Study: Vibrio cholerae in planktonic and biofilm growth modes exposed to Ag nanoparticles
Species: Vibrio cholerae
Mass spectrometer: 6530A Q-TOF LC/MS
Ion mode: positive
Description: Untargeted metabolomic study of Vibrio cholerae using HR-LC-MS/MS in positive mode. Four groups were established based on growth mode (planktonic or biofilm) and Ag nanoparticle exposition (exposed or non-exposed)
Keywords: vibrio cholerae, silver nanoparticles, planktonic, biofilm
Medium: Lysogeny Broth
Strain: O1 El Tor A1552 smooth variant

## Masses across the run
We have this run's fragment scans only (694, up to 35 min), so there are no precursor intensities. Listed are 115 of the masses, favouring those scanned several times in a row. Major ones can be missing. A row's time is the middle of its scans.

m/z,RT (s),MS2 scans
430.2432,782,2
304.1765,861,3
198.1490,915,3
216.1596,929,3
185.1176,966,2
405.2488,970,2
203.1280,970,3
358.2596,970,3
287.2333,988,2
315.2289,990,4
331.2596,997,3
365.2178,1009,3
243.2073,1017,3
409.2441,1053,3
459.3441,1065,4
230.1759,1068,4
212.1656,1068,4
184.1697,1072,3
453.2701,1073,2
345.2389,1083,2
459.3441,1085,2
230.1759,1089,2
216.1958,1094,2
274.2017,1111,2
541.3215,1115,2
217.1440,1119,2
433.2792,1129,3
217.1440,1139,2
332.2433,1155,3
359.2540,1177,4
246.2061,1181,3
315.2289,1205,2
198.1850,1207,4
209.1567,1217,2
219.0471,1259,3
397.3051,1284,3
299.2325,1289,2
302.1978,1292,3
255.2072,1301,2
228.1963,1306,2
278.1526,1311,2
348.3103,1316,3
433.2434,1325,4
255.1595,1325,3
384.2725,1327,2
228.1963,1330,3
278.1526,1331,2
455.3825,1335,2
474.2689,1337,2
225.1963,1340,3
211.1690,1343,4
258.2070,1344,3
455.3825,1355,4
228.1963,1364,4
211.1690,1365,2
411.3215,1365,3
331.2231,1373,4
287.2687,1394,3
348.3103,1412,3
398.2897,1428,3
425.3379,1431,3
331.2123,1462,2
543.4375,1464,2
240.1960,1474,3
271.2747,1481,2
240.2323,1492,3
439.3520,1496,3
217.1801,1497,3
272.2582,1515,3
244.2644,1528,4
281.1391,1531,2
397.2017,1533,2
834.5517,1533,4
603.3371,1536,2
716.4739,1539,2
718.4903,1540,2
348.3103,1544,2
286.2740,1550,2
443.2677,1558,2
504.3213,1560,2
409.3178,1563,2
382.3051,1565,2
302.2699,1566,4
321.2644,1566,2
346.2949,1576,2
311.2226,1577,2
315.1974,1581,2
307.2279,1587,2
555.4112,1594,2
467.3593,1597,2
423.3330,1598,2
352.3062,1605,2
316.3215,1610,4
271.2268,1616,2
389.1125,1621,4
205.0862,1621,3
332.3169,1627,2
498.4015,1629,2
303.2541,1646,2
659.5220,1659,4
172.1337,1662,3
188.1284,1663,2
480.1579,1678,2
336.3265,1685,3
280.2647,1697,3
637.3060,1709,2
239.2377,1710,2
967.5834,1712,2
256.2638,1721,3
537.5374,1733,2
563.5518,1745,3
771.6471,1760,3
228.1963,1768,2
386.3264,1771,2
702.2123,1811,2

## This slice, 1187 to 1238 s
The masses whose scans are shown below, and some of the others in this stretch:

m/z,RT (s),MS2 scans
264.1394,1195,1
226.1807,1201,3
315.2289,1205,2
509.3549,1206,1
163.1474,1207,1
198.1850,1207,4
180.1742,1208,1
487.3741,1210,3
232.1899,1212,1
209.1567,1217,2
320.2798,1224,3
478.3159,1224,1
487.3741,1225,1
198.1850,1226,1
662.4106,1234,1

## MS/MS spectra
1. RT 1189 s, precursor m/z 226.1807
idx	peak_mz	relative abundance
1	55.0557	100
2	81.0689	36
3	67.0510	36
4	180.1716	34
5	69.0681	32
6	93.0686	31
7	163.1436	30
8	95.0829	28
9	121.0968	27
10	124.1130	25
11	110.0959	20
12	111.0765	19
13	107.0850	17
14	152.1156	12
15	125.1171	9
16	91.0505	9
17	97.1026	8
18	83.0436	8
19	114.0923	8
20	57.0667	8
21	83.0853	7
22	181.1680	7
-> Composition C13H24NO2+; not identified further. This scan alone may not settle the call.

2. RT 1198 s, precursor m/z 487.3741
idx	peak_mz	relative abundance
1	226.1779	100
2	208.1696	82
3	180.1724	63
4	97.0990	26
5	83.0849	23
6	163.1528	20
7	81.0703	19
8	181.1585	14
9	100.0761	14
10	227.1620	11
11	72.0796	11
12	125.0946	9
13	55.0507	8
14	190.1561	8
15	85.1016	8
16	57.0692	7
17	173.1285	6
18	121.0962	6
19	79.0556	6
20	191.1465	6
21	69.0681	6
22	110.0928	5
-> Tentative composition C26H51N2O6+.

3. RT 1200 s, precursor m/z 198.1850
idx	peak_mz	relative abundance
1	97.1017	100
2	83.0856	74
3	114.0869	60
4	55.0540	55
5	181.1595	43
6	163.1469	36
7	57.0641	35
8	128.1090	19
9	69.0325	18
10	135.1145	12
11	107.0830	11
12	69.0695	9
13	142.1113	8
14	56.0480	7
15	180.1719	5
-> Neutral losses: H2O + NH3 to 163.1469. Composition C12H24NO+; not identified further. This scan alone may not settle the call.

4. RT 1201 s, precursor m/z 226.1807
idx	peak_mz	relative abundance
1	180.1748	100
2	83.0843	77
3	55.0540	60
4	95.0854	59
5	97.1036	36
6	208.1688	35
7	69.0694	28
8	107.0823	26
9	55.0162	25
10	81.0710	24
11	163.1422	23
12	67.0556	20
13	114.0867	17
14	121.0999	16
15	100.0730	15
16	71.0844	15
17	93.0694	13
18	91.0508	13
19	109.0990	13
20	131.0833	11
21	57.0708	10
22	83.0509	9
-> Fragment formulas: 180.1748 C12H22N+, 95.0854 C7H11+, 83.0843 C6H11+, 55.0540 C4H7+. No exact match. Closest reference: FA 13:1;O2 ([M+H-H2O]+ 227.1642), shifted by -0.9840 (+HN -O). Ion formula C13H24NO2+. The link is tentative.

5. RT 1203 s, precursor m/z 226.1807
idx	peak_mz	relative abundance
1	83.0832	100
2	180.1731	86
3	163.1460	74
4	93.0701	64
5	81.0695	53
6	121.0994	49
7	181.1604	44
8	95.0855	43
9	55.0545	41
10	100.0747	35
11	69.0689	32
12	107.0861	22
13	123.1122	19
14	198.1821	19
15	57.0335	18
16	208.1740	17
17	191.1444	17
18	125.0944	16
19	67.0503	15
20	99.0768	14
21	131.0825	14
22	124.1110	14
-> Neutral losses: CH2O2 to 180.1731. Composition C13H24NO2+; not identified further.

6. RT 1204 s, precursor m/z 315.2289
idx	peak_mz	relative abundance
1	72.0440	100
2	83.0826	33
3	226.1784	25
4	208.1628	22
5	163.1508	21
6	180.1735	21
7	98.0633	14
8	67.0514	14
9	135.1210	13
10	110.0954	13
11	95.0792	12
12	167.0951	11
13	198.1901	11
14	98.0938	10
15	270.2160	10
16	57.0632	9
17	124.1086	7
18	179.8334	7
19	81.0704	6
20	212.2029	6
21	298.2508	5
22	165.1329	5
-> C16H31N2O4+; most likely C16H30N2O4 as [M+H]+. No structure assigned. This scan alone may not settle the call.

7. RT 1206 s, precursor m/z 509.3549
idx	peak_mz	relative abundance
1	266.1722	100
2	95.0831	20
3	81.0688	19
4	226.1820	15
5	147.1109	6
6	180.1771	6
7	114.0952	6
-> Tentative composition C26H50N2NaO6+. Another ion of the same compound would help confirm this.

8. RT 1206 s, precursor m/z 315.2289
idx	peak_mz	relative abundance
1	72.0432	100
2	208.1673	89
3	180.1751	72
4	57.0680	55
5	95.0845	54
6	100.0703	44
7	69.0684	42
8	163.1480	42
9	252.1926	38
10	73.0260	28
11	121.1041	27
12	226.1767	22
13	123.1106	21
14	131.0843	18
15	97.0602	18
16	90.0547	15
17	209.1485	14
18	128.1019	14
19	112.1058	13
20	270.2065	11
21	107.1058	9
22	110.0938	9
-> Neutral losses: CH3NO to 270.2065. C16H31N2O4+; most likely C16H30N2O4 as [M+H]+. No structure assigned. This scan alone may not settle the call.

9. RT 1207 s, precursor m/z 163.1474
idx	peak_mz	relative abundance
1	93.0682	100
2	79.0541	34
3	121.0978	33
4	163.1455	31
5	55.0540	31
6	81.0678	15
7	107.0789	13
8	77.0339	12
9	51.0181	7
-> Tentative composition C12H19+.

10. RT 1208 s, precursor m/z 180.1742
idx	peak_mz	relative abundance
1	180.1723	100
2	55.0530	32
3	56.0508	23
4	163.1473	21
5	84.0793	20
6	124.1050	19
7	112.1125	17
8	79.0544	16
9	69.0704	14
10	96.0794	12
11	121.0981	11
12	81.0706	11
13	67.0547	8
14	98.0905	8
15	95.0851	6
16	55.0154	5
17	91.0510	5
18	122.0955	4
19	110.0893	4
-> Fragment formulas: 56.0508 C3H6N+, 55.0530 C4H7+. C12H22N+; most likely C12H21N as [M+H]+. No structure assigned.

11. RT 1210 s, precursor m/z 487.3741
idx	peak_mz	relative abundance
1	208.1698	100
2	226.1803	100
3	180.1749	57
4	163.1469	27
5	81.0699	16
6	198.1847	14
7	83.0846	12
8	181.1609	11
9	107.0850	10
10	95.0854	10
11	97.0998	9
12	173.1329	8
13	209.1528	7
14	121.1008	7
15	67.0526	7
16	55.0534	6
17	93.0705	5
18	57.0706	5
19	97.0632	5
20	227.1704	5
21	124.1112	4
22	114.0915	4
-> Tentative composition C26H51N2O6+.

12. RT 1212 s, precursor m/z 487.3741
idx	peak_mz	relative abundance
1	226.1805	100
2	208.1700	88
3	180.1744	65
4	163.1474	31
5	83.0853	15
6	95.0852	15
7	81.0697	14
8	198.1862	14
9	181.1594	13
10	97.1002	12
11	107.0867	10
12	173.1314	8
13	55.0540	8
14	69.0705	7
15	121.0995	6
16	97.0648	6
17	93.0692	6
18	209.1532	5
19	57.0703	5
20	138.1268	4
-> Peaks explained: 226.1805 C13H24NO2+, 208.1700 C13H22NO+, 180.1744 C12H22N+, 163.1474 C12H19+. Tentative composition C26H51N2O6+.

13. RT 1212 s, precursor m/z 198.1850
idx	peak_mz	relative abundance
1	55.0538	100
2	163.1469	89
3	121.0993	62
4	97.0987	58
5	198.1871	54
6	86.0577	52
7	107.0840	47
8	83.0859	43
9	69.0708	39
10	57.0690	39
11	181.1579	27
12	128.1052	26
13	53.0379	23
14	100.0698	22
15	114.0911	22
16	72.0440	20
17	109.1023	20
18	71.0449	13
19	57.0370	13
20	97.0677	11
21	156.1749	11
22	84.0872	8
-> Neutral losses: NH3 to 181.1579, H2O + NH3 to 163.1469. Fragments with one fitting formula: 83.0859 C6H11+, 72.0440 C3H6NO+, 69.0708 C5H9+, 57.0690 C4H9+, 55.0538 C4H7+. Ranked ion formulas (unconfirmed): C12H24NO+, score 0.86. Top candidate: [M+H]+ of C12H23NO.

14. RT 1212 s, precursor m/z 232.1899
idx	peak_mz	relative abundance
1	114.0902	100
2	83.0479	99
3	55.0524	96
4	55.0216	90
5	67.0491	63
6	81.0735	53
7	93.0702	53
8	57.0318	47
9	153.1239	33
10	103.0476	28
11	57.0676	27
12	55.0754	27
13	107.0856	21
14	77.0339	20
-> C12H26NO3+; most likely C12H25NO3 as [M+H]+. No structure assigned. This scan alone may not settle the call.

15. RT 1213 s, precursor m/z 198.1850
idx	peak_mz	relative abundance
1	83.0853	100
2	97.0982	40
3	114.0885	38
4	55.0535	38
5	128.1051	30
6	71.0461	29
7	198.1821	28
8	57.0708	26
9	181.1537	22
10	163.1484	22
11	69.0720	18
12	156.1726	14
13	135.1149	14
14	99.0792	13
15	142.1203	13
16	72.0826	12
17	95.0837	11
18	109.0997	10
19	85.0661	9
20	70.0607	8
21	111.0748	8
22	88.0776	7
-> Assigned product ions: 83.0853 C6H11+, 55.0535 C4H7+. Composition C12H24NO+; not identified further.

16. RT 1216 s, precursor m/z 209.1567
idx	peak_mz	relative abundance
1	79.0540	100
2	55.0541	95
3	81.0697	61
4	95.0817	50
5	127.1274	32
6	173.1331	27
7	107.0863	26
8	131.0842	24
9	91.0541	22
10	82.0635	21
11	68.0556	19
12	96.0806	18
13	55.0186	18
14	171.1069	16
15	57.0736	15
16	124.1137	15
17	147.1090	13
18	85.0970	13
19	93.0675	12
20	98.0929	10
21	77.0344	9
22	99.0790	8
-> Neutral losses: 2 H2O to 173.1331.

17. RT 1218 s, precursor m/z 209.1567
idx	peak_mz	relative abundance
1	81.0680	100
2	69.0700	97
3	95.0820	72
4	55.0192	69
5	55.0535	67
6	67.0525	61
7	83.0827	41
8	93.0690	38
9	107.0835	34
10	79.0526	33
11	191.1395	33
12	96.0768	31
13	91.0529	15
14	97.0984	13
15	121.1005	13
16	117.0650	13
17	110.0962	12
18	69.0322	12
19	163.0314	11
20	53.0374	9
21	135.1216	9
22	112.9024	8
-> Fragments with one fitting formula: 55.0192 C3H3O+.

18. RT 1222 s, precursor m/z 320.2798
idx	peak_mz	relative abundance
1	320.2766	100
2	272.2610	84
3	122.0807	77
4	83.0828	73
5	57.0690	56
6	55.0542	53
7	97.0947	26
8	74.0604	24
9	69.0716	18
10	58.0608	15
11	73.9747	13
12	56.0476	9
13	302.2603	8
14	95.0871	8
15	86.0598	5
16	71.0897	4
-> Composition C17H38NO4+; not identified further. This scan alone may not settle the call.

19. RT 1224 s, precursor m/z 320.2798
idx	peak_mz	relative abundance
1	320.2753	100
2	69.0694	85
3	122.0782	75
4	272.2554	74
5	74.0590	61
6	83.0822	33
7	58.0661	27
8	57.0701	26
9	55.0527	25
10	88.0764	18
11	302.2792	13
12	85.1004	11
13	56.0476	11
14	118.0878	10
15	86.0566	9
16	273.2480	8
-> Tentative composition C17H38NO4+.

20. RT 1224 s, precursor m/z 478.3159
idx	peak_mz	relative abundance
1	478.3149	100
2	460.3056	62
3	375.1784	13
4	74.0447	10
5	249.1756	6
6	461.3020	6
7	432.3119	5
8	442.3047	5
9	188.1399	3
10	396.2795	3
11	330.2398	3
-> C27H44NO6+; most likely C27H43NO6 as [M+H]+. No structure assigned. This scan alone may not settle the call.
Ranked candidates for C27H43NO6 [M+H]+: Pingbeimine C, CC1CCC2N(C1)CC1C(C(O)CC3(O)C1CC1C3C(O)C(=O)C3CC(O)CCC31C)C2(C)O, p=0.19 | CC1CCC2N(C1)CC1CC3CC4C(C(O)C(=O)C5CC(O)CCC54C)C3(O)C(O)C1C2(C)O, p=0.03 | other, p=0.78

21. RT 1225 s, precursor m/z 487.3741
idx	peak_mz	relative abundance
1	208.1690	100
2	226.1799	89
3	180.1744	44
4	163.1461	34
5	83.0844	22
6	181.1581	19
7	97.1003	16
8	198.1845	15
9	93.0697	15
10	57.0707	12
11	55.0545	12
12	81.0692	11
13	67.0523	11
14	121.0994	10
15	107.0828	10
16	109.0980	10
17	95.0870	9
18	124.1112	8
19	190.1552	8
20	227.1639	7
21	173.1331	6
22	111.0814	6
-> Tentative composition C26H51N2O6+. This scan alone may not settle the call.

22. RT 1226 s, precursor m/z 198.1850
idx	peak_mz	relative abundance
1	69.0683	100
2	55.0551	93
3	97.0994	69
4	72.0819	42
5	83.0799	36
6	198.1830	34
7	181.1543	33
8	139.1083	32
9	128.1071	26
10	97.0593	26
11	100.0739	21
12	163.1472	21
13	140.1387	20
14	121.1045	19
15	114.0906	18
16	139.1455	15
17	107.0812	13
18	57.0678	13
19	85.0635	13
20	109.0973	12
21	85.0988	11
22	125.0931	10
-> C12H24NO+; most likely C12H23NO as [M+H]+. No structure assigned.
Ranked candidates for C12H23NO [M+H]+: Azacyclotridecan-2-one, O=C1CCCCCCCCCCCN1, p=0.11 | N-Octyl-2-pyrrolidone, CCCCCCCCN1CCCC1=O, p=0.05 | other, p=0.84

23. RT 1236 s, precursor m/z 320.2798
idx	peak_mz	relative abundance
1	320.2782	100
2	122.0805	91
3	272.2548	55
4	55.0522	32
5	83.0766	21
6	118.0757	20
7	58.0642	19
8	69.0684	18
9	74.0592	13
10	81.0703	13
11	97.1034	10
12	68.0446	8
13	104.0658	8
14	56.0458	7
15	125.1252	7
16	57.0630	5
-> Composition C17H38NO4+; not identified further. This scan alone may not settle the call.

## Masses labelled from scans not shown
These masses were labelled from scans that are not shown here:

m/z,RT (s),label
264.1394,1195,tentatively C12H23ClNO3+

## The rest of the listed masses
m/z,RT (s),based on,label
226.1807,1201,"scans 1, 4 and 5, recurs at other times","probably C13H24NO2+ (perhaps background, or a peak's tail)"
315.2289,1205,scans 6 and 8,probably C16H30N2O4 [M+H]+
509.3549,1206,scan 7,tentatively C26H50N2NaO6+
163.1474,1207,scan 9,tentatively C12H19+
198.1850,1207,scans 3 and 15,probably C12H24NO+
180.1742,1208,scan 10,probably C12H21N [M+H]+
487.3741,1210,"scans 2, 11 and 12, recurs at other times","tentatively C26H51N2O6+ (perhaps background, or a peak's tail)"
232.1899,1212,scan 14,probably C12H25NO3 [M+H]+
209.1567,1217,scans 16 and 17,no label
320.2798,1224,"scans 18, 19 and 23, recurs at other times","probably C17H38NO4+ (perhaps background, or a peak's tail)"
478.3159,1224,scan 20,probably C27H43NO6 [M+H]+
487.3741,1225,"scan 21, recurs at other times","tentatively C26H51N2O6+ (perhaps background, or a peak's tail)"
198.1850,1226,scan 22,probably C12H23NO [M+H]+
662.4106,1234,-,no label